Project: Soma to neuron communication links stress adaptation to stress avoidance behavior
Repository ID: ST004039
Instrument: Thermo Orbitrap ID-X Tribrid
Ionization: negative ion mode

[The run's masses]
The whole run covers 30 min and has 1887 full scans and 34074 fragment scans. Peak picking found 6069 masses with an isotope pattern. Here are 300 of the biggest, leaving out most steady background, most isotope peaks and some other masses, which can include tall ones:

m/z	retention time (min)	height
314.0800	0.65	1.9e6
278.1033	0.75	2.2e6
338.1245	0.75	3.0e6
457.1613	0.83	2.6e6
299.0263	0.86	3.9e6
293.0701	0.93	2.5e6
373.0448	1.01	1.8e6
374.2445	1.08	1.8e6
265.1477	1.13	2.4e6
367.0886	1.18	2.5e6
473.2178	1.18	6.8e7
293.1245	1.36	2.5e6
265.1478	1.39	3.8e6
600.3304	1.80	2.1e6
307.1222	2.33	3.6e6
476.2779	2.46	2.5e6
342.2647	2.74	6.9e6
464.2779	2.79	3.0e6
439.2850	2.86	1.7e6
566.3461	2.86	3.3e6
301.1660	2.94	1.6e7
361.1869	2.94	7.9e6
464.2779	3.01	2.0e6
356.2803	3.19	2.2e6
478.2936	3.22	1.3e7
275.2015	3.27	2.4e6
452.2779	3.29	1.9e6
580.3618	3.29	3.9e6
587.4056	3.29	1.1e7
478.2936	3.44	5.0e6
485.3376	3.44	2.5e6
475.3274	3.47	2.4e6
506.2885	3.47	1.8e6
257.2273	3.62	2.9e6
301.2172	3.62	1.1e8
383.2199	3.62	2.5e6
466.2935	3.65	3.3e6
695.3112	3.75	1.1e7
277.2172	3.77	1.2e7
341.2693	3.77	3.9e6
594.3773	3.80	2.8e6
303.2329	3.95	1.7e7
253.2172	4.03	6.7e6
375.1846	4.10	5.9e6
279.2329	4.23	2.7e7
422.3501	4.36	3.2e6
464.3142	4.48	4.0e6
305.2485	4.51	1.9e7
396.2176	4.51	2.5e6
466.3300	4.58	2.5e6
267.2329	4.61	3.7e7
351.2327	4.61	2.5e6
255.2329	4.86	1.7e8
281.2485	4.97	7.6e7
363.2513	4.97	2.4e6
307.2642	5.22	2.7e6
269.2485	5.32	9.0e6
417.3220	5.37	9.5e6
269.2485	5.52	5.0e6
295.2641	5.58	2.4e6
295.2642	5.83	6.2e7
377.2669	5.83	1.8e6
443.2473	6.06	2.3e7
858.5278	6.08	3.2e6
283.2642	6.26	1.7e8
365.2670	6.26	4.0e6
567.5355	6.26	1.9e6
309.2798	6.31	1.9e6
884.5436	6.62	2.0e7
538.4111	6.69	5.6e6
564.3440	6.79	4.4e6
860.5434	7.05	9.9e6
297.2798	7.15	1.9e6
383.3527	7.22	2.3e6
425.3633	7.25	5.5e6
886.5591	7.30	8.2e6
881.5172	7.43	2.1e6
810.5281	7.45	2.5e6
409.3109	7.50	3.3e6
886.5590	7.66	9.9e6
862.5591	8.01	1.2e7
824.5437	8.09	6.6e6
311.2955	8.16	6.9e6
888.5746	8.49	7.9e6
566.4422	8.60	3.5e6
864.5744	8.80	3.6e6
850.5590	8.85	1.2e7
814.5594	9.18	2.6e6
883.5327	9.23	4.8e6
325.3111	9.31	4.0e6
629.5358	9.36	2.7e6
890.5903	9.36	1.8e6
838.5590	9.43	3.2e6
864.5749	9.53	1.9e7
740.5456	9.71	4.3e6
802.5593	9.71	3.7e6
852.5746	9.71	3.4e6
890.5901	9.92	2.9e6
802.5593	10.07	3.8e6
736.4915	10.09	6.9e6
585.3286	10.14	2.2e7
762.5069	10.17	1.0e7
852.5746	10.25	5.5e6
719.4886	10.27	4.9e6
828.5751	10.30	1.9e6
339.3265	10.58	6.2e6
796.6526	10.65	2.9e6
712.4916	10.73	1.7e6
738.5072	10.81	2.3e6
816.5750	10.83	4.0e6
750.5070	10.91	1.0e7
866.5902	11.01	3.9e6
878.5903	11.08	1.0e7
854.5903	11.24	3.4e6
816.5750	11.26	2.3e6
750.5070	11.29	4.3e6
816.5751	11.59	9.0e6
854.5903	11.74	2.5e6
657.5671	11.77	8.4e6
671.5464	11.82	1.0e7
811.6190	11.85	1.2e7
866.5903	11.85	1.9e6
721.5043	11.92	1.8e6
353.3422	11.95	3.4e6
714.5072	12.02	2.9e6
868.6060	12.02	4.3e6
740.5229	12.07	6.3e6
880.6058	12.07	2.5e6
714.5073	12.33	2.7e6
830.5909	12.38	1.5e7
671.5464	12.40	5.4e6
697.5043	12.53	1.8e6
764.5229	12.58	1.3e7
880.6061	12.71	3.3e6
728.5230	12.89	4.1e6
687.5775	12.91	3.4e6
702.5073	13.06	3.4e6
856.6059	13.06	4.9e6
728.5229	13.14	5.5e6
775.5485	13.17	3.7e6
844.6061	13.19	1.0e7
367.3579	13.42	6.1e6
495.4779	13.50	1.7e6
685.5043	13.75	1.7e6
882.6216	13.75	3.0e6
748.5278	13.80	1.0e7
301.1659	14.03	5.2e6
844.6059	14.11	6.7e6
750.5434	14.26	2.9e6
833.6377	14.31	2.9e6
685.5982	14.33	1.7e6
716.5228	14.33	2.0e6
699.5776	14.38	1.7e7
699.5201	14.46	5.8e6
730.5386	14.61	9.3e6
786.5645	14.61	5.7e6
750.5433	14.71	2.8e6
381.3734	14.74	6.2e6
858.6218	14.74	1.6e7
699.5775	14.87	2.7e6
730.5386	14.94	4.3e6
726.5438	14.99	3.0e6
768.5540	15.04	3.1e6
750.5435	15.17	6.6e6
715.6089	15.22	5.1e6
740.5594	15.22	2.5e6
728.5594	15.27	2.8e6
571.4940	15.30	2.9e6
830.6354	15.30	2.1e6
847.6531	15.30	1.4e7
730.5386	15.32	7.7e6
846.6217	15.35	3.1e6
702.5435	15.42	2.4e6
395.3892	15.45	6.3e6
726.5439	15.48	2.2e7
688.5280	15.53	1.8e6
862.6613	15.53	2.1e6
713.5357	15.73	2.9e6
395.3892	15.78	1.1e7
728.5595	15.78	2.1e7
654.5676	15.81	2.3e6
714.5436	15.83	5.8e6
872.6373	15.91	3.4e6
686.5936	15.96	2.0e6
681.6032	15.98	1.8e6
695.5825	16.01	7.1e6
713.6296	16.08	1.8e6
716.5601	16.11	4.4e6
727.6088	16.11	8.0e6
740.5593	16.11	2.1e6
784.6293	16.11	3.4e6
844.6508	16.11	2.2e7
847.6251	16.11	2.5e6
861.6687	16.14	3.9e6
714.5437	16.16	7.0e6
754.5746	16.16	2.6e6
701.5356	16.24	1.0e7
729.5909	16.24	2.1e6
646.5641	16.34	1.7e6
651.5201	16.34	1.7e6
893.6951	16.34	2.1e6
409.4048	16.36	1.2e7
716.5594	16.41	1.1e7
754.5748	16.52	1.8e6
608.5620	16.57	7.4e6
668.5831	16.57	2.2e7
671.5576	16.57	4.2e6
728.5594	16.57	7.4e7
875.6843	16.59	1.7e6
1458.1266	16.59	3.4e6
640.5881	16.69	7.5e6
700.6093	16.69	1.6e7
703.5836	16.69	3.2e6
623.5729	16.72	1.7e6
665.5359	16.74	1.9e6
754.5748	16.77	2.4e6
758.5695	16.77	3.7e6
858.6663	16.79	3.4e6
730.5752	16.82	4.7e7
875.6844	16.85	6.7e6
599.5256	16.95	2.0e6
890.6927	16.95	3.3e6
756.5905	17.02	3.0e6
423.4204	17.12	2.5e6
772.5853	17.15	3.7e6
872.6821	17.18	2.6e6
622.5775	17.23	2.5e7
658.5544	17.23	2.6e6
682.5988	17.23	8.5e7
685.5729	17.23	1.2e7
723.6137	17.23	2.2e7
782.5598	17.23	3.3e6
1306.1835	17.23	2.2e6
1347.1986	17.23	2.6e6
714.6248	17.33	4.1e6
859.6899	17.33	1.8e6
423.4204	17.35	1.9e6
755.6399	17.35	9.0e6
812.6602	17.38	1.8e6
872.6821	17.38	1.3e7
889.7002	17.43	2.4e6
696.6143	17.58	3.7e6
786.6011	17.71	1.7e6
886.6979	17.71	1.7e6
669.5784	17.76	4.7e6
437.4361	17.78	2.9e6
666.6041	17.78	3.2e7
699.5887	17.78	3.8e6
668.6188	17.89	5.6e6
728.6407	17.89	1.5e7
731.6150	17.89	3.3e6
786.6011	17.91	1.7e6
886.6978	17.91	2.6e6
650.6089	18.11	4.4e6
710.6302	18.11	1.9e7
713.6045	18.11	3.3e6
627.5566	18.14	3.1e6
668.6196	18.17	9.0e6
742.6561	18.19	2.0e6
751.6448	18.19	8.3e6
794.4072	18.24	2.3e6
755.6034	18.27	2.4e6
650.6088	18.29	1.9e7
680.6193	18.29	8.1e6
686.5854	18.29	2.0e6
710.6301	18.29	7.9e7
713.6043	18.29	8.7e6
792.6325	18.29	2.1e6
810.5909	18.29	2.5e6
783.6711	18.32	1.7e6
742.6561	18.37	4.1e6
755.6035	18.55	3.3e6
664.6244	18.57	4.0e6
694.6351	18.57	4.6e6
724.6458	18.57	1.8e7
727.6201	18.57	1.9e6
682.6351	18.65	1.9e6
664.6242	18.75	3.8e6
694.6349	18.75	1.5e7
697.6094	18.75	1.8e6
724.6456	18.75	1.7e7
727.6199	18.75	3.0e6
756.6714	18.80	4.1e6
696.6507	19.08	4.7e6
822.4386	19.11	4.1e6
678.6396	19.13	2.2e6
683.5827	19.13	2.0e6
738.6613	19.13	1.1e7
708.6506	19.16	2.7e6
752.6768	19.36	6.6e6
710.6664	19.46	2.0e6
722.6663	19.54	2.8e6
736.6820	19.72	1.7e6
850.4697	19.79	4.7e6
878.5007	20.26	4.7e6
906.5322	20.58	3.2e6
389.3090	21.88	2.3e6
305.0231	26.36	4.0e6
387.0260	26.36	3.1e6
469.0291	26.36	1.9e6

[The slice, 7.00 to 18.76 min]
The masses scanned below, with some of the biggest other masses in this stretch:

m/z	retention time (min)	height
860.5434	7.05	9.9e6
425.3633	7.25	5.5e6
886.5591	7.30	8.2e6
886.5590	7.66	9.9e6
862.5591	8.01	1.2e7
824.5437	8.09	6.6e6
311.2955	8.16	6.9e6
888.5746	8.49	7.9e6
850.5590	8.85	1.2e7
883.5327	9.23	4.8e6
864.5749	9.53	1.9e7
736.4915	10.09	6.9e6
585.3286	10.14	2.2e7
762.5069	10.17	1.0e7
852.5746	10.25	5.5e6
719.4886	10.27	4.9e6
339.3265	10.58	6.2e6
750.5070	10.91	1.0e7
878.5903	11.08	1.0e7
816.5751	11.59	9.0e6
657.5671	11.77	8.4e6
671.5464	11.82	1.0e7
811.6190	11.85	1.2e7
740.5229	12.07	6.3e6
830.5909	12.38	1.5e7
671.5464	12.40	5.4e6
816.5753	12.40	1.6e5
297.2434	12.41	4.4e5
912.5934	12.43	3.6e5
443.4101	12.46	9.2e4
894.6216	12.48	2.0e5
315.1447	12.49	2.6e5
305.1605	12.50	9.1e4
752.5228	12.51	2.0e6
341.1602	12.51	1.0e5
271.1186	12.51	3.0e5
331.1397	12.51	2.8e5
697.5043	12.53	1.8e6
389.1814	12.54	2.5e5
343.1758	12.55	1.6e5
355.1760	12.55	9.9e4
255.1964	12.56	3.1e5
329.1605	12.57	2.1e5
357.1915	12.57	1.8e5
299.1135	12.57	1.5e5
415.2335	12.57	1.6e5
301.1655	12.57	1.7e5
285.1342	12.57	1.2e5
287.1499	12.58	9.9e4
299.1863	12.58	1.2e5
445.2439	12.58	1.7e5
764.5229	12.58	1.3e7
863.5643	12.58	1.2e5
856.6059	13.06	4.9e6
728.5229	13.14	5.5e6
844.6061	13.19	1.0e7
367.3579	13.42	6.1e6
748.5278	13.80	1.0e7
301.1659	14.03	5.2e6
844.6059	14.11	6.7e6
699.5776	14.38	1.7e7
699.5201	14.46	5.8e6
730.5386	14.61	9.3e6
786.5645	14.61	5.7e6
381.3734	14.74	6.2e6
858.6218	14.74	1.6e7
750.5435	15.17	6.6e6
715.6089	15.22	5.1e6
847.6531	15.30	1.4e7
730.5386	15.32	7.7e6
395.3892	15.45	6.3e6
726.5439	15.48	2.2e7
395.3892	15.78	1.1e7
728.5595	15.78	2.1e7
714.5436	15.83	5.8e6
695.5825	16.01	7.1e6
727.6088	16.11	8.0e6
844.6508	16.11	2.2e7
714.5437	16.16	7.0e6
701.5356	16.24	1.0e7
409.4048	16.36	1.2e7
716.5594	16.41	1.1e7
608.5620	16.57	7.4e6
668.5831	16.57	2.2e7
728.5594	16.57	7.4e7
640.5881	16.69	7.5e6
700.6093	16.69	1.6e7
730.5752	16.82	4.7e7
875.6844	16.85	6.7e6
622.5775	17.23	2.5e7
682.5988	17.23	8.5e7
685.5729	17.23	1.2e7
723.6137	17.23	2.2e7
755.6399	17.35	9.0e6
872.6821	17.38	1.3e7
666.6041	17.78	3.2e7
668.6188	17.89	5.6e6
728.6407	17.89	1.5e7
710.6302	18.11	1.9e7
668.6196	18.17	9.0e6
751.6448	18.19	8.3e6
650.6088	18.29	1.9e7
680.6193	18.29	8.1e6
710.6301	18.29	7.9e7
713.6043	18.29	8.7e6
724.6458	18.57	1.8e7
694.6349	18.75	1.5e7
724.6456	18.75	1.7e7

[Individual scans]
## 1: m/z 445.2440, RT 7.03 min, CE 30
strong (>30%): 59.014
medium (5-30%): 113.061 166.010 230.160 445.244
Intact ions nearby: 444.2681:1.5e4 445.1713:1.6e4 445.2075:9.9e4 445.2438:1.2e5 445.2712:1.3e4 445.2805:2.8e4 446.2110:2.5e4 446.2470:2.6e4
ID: Ion formula probably C22H37O9-. A better scan would help confirm this. The spectrum may be mixed.
Annotated peaks: 59.014 C2H3O2- | 113.061 C6H9O2- | 445.244 C22H37O9- precursor

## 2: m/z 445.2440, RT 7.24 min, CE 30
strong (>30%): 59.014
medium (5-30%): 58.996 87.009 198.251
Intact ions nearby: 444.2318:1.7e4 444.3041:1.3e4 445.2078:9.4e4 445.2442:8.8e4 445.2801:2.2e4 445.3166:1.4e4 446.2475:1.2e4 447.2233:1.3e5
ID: Ion formula probably C22H37O9-. A better scan would help confirm this. The spectrum may be mixed.
Annotated peaks: 59.014 C2H3O2- | 87.009 C3H3O3-

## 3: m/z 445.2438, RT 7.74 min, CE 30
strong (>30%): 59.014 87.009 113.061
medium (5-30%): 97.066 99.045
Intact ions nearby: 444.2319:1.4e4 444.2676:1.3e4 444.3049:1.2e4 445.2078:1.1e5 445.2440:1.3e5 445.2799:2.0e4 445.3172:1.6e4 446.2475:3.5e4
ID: Ion formula probably C22H37O9-. The spectrum may be mixed.
Annotated peaks: 59.014 C2H3O2- | 87.009 C3H3O3- | 97.066 C6H9O- | 99.045 C5H7O2- | 113.061 C6H9O2-

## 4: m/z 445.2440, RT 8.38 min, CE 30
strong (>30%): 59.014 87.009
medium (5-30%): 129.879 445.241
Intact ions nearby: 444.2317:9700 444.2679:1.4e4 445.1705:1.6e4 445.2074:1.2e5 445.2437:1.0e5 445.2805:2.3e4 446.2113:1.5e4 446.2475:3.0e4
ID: Ion formula probably C22H37O9-. A better scan would help confirm this. The spectrum may be mixed.
Annotated peaks: 59.014 C2H3O2- | 87.009 C3H3O3- | 445.241 C22H37O9- precursor

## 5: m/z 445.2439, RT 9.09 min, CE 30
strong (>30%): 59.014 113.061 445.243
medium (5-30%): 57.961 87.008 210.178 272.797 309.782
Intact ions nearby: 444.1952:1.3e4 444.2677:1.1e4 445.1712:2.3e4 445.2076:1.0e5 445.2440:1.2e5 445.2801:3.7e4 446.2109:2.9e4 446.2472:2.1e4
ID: Ion formula probably C22H37O9-. The spectrum may be mixed.
Annotated peaks: 59.014 C2H3O2- | 87.008 C3H3O3- | 113.061 C6H9O2- | 445.243 C22H37O9- precursor

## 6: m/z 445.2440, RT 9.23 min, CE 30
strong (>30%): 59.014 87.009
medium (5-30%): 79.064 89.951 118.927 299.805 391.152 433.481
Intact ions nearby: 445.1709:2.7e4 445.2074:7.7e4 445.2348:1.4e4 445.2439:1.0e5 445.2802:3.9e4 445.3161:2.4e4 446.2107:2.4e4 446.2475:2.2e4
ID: Ion formula probably C22H37O9-. A better scan would help confirm this. Some main peaks are unassigned, so the spectrum may be mixed. The spectrum may be mixed.

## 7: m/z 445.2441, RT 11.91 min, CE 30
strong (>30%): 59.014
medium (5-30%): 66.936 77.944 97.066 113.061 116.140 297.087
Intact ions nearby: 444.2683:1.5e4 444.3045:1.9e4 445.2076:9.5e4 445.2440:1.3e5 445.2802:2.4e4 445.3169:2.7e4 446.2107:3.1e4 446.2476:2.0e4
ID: Ion formula C22H37O9-; adduct and structure open.
Annotated peaks: 59.014 C2H3O2- | 97.066 C6H9O- | 113.061 C6H9O2-

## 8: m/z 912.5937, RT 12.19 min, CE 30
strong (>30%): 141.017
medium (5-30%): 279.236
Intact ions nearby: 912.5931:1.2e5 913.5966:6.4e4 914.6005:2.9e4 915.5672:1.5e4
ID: Ion formula probably C49H87NO12P-. Another ion of the same compound would help confirm this. Some main peaks are unassigned, so the spectrum may be mixed.

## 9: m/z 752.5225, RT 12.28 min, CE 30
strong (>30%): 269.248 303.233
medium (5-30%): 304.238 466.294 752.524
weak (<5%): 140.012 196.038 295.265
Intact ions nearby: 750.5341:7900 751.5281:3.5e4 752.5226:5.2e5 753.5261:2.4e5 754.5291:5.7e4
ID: Fragments are those of a phosphatidylethanolamine. Mass fits PE 17:0_20:4, C42H76NO8P, as [M-H]-.
Annotated peaks: 140.012 C2H7NO4P- | 269.248 C17H33O2- | 295.265 C19H35O2- | 303.233 C20H31O2- | 466.294 C22H45NO7P- | 752.524 C42H75NO8P- precursor

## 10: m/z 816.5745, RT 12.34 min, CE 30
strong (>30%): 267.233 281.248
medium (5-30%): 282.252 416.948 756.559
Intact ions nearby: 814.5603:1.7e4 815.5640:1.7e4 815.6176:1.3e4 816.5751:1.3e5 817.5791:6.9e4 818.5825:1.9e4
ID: PC 17:1_18:1, C43H82NO8P, [M+HCOO]-; phosphatidylcholine by its class-specific fragments.
Annotated peaks: 267.233 C17H31O2- | 281.248 C18H33O2-

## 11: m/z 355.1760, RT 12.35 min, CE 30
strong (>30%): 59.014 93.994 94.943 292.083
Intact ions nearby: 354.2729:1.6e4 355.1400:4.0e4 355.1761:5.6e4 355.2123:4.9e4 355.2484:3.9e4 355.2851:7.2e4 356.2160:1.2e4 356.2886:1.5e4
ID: Ion formula probably C18H27O7-. A better scan would help confirm this. The spectrum may be mixed.

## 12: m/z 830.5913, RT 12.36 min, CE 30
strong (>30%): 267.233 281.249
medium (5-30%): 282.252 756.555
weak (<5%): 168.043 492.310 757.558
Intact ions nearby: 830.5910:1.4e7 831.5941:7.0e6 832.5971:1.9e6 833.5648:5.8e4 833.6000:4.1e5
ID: Fragments are those of a phosphatidylcholine. Mass fits PC 17:1_18:1, C43H82NO8P, as [M+CH3COO]-.
Annotated peaks: 267.233 C17H31O2- | 281.249 C18H33O2- | 492.310 C24H47NO7P- | 756.555 C42H79NO8P- (C3H6O2 lost)

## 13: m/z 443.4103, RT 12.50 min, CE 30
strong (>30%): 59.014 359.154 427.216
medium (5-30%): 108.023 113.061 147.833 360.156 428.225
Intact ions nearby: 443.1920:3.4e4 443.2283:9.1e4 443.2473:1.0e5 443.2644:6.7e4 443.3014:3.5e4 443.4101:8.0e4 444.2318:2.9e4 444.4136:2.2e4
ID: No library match. No formula scored well. The spectrum may be mixed.

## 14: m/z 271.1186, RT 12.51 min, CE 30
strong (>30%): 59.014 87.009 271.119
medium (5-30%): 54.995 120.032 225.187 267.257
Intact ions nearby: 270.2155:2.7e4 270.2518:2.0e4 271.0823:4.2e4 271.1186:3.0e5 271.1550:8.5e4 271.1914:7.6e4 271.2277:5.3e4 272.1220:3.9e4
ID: Ion formula C13H19O6-; adduct and structure open. A better scan would help confirm this.

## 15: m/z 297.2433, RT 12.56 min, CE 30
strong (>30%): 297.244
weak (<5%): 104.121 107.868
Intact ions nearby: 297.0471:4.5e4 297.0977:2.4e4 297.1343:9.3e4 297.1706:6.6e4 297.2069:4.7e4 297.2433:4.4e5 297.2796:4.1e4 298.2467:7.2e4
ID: Ion formula probably C18H33O3-. A better scan would help confirm this.

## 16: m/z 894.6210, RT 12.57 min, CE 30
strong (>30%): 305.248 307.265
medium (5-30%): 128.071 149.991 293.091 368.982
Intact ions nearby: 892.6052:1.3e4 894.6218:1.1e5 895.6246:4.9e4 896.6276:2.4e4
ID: A weak lead: PS 44:4, C50H90NO10P, [M-H]-.
Annotated peaks: 128.071 C6H10NO2- | 293.091 C14H15NO6-• | 305.248 C20H33O2- | 307.265 C20H35O2-

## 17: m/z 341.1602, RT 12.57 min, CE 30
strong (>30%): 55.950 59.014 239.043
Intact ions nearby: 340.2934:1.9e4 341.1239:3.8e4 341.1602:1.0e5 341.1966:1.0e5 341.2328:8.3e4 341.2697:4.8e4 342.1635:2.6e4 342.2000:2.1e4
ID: Ion formula probably C17H25O7-. The spectrum may be mixed.

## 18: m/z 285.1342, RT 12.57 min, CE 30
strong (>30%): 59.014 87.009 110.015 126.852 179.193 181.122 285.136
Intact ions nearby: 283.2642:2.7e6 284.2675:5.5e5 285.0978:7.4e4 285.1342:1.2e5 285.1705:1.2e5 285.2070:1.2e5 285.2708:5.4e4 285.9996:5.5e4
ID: Ion formula probably C14H21O6-. The spectrum may be mixed.
Annotated peaks: 59.014 C2H3O2- | 87.009 C3H3O3- | 181.122 C11H17O2- | 285.136 C14H21O6- precursor

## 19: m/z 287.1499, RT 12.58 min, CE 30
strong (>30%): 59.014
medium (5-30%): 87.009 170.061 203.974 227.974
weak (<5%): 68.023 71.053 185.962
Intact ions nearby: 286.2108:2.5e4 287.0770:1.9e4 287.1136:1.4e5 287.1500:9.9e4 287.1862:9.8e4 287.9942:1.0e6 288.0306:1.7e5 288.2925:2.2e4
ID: Ion formula probably C14H23O6-. The spectrum may be mixed.
Annotated peaks: 59.014 C2H3O2- | 87.009 C3H3O3-

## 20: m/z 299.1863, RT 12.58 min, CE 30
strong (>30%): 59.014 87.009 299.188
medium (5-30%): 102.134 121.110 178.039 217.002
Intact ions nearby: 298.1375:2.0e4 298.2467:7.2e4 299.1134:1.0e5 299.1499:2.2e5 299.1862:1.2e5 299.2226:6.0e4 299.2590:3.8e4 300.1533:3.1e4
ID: Ion formula probably C16H27O5-. A better scan would help confirm this. The spectrum may be mixed.
Annotated peaks: 59.014 C2H3O2- | 87.009 C3H3O3- | 299.188 C16H27O5- precursor

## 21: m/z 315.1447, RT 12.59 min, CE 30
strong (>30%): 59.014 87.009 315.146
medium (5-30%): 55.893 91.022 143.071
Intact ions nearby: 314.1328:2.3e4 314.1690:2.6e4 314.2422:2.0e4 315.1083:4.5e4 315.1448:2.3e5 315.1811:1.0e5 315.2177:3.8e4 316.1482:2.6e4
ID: Ion formula C15H23O7-; adduct and structure open. A better scan would help confirm this.
Annotated peaks: 59.014 C2H3O2- | 87.009 C3H3O3- | 143.071 C7H11O3- | 315.146 C15H23O7- precursor

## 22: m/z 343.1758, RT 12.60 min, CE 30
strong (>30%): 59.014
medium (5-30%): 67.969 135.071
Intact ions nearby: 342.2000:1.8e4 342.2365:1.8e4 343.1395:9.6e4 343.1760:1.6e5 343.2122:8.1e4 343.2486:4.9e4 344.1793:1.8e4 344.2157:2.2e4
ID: Ion formula probably C17H27O7-. The spectrum may be mixed.
Annotated peaks: 59.014 C2H3O2-

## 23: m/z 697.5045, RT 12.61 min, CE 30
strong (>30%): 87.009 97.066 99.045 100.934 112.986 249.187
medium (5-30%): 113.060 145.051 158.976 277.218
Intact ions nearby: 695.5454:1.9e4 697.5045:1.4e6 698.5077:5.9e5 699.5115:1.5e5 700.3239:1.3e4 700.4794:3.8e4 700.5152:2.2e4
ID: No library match. No formula scored well.

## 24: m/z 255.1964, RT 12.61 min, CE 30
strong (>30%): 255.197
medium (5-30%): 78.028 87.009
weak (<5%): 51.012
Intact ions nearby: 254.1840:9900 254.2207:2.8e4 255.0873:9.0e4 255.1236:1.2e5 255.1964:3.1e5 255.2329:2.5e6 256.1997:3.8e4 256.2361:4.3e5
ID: Ion formula probably C15H27O3-. The spectrum may be mixed.

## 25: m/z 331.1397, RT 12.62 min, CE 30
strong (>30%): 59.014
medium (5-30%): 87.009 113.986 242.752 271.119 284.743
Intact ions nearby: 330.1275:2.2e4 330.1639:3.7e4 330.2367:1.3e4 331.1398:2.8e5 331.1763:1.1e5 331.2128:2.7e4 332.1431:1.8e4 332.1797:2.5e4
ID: Ion formula probably C15H23O8-.
Annotated peaks: 59.014 C2H3O2- | 87.009 C3H3O3- | 271.119 C13H19O6- (C2H4O2 lost)

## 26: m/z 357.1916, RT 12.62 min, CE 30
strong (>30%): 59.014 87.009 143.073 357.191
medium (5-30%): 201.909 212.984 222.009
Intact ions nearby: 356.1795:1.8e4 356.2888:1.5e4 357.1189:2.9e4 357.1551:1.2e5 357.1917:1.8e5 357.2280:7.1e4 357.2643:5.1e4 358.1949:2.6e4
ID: Ion formula C18H29O7-; adduct and structure open. A better scan would help confirm this. The spectrum may be mixed.
Annotated peaks: 59.014 C2H3O2- | 87.009 C3H3O3- | 357.191 C18H29O7- precursor

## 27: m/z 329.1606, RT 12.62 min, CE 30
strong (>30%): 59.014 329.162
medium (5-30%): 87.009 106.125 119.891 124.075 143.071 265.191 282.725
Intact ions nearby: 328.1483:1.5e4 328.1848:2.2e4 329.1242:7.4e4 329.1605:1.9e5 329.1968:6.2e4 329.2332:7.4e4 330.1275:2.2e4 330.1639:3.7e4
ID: Ion formula C16H25O7-; adduct and structure open. A better scan would help confirm this. The spectrum may be mixed.
Annotated peaks: 59.014 C2H3O2- | 87.009 C3H3O3- | 143.071 C7H11O3- | 329.162 C16H25O7- precursor

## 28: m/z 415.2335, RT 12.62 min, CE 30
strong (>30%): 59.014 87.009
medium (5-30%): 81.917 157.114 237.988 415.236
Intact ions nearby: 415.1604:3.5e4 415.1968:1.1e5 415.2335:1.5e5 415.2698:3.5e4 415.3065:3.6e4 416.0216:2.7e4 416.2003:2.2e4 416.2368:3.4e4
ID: Ion formula probably C21H35O8-. The spectrum may be mixed.
Annotated peaks: 59.014 C2H3O2- | 87.009 C3H3O3- | 415.236 C21H35O8- precursor

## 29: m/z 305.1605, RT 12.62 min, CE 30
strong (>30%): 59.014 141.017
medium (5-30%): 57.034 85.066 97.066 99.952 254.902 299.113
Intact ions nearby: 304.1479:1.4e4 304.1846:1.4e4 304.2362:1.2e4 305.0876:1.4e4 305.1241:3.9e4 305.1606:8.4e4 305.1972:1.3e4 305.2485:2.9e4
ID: Ion formula C14H25O7-; adduct and structure open. A better scan would help confirm this. The spectrum may be mixed.
Annotated peaks: 57.034 C3H5O- | 59.014 C2H3O2- | 85.066 C5H9O- | 97.066 C6H9O-

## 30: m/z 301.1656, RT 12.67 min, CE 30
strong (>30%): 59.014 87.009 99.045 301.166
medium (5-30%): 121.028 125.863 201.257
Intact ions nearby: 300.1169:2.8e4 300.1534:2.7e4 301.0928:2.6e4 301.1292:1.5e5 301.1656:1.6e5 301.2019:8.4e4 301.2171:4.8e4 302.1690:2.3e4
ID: Ion formula C15H25O6-; adduct and structure open.
Annotated peaks: 59.014 C2H3O2- | 87.009 C3H3O3- | 99.045 C5H7O2- | 301.166 C15H25O6- precursor

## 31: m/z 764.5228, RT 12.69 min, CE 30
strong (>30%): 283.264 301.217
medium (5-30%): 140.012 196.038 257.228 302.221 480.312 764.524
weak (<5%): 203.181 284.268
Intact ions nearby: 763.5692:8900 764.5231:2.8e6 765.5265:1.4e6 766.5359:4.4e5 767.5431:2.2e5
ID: Fragments are those of a phosphatidylethanolamine. Mass fits PE 18:0_20:5, C43H76NO8P, as [M-H]-.
Annotated peaks: 140.012 C2H7NO4P- | 196.038 C5H11NO5P- | 203.181 C15H23- | 257.228 C19H29- | 283.264 C18H35O2- | 301.217 C20H29O2- | 764.524 C43H75NO8P- precursor

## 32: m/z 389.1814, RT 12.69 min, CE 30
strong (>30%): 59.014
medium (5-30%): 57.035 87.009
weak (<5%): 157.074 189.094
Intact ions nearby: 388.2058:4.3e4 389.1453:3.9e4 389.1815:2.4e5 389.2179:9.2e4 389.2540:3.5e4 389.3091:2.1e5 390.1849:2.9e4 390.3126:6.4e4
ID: Ion formula C18H29O9-; adduct and structure open.
Annotated peaks: 57.035 C3H5O- | 59.014 C2H3O2- | 87.009 C3H3O3-

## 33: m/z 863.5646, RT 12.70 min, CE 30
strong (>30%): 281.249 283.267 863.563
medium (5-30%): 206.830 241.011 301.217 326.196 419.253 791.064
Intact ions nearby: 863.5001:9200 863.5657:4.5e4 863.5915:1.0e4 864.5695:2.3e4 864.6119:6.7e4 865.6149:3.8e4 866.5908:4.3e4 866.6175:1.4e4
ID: A weak lead: PI 36:1, C45H85O13P, [M-H]-.

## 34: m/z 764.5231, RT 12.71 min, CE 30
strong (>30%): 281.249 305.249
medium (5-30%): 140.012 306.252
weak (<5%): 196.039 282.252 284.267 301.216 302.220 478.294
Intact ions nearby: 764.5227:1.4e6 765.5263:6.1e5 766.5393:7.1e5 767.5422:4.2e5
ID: Ion C43H75NO8P-, likely [M-H]- of C43H76NO8P; structure open. Class: Glycerophospholipids.
Annotated peaks: 140.012 C2H7NO4P- | 281.249 C18H33O2- | 305.249 C20H33O2- | 478.294 C23H45NO7P-

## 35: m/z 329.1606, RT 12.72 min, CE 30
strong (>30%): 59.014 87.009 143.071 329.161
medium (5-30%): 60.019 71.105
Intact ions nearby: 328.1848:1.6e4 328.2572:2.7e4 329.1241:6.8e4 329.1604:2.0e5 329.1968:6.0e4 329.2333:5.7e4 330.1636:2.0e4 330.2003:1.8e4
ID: Ion formula C16H25O7-; adduct and structure open. A better scan would help confirm this.
Annotated peaks: 59.014 C2H3O2- | 87.009 C3H3O3- | 143.071 C7H11O3- | 329.161 C16H25O7- precursor

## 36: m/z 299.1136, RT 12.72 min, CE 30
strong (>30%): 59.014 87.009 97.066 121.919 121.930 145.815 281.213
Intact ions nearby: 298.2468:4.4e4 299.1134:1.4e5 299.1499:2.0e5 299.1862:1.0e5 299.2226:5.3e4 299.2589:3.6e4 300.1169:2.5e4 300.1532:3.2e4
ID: Ion formula C14H19O7-; adduct and structure open. A better scan would help confirm this. The spectrum may be mixed.
Annotated peaks: 59.014 C2H3O2- | 87.009 C3H3O3- | 97.066 C6H9O-

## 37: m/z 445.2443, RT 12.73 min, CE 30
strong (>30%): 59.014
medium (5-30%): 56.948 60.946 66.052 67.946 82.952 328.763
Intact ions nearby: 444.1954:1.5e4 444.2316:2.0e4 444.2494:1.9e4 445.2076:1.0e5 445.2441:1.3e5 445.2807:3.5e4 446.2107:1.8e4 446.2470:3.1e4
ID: Ion formula probably C22H37O9-. A better scan would help confirm this. Some main peaks are unassigned, so the spectrum may be mixed. The spectrum may be mixed.

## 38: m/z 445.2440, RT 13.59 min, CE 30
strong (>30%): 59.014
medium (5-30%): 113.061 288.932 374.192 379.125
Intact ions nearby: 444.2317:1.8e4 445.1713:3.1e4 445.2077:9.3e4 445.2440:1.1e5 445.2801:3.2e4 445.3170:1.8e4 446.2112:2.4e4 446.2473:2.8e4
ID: Ion formula probably C22H37O9-. The spectrum may be mixed.
Annotated peaks: 59.014 C2H3O2- | 113.061 C6H9O2-

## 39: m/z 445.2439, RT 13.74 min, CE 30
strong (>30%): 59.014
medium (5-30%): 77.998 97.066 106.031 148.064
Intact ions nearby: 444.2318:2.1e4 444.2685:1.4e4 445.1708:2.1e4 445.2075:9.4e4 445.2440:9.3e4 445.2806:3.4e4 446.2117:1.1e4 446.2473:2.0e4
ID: Ion formula probably C22H37O9-. The spectrum may be mixed.
Annotated peaks: 59.014 C2H3O2- | 97.066 C6H9O-

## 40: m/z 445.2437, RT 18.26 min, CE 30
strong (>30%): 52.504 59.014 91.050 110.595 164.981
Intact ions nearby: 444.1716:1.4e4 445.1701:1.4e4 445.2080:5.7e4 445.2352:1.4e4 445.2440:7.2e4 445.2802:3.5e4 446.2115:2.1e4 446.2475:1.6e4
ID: Ion formula probably C22H37O9-. A better scan would help confirm this. Some main peaks are unassigned, so the spectrum may be mixed. The spectrum may be mixed.

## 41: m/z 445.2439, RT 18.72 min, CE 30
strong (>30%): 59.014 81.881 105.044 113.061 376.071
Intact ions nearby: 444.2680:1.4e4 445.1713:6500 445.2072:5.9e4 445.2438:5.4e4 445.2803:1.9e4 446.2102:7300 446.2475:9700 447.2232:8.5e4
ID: Ion formula probably C22H37O9-. A better scan would help confirm this. The spectrum may be mixed.
Annotated peaks: 59.014 C2H3O2- | 113.061 C6H9O2-

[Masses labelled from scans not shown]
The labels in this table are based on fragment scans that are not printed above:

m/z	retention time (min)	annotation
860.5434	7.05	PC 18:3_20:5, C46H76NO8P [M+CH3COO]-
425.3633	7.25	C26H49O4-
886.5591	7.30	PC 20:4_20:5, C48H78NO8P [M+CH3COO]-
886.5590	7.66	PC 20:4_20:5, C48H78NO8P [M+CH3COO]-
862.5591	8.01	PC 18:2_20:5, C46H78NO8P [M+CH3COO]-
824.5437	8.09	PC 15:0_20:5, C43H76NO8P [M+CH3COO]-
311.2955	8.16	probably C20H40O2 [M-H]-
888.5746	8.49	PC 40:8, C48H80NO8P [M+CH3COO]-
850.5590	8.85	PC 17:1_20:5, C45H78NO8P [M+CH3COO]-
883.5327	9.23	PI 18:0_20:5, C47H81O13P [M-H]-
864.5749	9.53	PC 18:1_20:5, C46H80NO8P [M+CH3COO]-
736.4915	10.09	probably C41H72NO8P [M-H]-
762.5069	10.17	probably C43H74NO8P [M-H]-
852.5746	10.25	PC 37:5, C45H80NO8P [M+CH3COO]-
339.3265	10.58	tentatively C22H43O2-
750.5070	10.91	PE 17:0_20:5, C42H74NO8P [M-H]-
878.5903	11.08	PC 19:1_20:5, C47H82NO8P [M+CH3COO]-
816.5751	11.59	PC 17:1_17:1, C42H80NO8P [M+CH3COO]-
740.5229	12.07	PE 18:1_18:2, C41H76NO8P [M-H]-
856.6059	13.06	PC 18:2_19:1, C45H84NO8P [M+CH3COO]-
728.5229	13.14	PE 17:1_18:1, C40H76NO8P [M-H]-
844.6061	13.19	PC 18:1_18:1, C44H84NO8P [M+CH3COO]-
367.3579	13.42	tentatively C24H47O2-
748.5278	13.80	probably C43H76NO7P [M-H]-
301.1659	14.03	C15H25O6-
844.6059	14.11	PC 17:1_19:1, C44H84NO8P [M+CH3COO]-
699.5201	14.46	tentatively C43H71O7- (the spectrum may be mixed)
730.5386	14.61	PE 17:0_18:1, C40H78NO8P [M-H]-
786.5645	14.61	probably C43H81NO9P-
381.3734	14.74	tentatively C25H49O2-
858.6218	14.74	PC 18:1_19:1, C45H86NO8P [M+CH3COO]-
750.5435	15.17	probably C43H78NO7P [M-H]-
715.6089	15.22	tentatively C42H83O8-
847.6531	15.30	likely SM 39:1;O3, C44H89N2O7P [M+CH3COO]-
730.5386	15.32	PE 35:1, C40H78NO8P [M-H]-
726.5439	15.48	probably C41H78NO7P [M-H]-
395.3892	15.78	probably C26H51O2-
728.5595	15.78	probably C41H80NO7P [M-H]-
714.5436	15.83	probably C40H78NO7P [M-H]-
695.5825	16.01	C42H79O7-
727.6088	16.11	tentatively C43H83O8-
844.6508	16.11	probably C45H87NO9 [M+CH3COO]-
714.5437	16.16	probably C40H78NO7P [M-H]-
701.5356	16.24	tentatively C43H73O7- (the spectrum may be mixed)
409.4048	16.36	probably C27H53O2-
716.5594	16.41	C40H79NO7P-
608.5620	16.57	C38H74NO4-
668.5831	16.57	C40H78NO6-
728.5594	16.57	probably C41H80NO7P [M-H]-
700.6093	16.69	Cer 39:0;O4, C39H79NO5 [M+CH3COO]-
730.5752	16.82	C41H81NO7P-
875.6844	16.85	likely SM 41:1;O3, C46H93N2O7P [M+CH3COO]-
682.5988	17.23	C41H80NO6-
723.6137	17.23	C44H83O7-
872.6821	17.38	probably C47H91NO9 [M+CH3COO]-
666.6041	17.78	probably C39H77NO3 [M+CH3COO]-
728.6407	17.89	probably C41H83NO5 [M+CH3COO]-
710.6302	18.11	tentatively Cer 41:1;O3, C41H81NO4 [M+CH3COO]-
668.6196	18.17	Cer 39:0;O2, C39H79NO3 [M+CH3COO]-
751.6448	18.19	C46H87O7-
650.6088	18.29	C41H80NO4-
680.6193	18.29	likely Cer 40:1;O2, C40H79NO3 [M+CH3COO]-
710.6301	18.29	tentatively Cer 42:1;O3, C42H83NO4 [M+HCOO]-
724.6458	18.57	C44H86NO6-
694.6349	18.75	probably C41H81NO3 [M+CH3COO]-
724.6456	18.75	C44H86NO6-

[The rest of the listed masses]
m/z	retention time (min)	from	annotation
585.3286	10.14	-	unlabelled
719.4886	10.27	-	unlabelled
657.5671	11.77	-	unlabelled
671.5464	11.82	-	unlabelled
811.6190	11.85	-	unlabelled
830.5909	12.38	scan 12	PC 17:1_18:1, C43H82NO8P [M+CH3COO]-
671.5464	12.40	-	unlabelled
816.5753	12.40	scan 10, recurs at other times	PC 17:1_18:1, C43H82NO8P [M+HCOO]- (perhaps background, or a peak's tail)
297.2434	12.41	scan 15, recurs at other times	tentatively C18H33O3- (perhaps background, or a peak's tail)
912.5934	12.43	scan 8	tentatively C49H87NO12P- (the spectrum may be mixed)
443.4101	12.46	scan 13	unlabelled
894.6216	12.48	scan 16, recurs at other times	tentatively PS 44:4, C50H90NO10P [M-H]- (perhaps background, or a peak's tail)
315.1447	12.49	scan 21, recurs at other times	probably C15H23O7- (perhaps background, or a peak's tail)
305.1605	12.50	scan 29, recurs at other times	probably C14H25O7- (the spectrum may be mixed) (perhaps background, or a peak's tail)
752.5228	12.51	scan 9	PE 17:0_20:4, C42H76NO8P [M-H]-
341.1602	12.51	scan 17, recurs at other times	tentatively C17H25O7- (the spectrum may be mixed) (perhaps background, or a peak's tail)
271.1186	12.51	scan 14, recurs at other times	probably C13H19O6- (perhaps background, or a peak's tail)
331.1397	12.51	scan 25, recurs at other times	tentatively C15H23O8- (perhaps background, or a peak's tail)
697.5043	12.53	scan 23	unlabelled
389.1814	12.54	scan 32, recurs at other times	C18H29O9- (perhaps background, or a peak's tail)
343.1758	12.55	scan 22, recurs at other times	tentatively C17H27O7- (the spectrum may be mixed) (perhaps background, or a peak's tail)
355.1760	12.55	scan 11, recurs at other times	tentatively C18H27O7- (the spectrum may be mixed) (perhaps background, or a peak's tail)
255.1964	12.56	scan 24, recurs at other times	tentatively C15H27O3- (the spectrum may be mixed) (perhaps background, or a peak's tail)
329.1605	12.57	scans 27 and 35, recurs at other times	probably C16H25O7- (the spectrum may be mixed) (perhaps background, or a peak's tail)
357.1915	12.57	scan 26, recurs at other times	probably C18H29O7- (the spectrum may be mixed) (perhaps background, or a peak's tail)
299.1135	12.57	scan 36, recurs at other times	probably C14H19O7- (the spectrum may be mixed) (perhaps background, or a peak's tail)
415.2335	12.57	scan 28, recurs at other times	tentatively C21H35O8- (the spectrum may be mixed) (perhaps background, or a peak's tail)
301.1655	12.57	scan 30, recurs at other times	C15H25O6- (perhaps background, or a peak's tail)
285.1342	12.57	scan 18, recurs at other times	tentatively C14H21O6- (the spectrum may be mixed) (perhaps background, or a peak's tail)
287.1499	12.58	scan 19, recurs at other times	tentatively C14H23O6- (the spectrum may be mixed) (perhaps background, or a peak's tail)
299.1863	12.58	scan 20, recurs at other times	tentatively C16H27O5- (the spectrum may be mixed) (perhaps background, or a peak's tail)
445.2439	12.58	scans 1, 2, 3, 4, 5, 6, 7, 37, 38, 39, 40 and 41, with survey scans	probably an isotope peak of 443.2472, and not the ion that its scan alone suggests
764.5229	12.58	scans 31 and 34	PE 18:0_20:5, C43H76NO8P [M-H]-
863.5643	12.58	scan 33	tentatively PI 36:1, C45H85O13P [M-H]-
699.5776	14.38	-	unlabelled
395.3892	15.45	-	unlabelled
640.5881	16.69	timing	probably [M-H]- of the molecule that gives 700.6093 (Cer 39:0;O4)
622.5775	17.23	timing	probably [M-H]- of the molecule that gives 682.5988 (C39H77NO4)
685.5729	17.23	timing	probably [M+NO3]- of the molecule that gives 682.5988 (C39H77NO4)
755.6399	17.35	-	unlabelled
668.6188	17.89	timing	probably [M-H]- of the molecule that gives 728.6407 (C41H83NO5)
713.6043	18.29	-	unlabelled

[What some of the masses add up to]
- At 16.69 min, 2 masses probably come from one molecule, Cer 39:0;O4 (C39H79NO5): 700.6093 [M+CH3COO]- and 640.5881 [M-H]-.
- At 17.23 min, 3 masses probably come from one molecule, C39H77NO4: 682.5988 [M+CH3COO]-, 622.5775 [M-H]- and 685.5729 [M+NO3]-.
- At 17.89 min, 2 masses probably come from one molecule, C41H83NO5: 728.6407 [M+CH3COO]- and 668.6188 [M-H]-.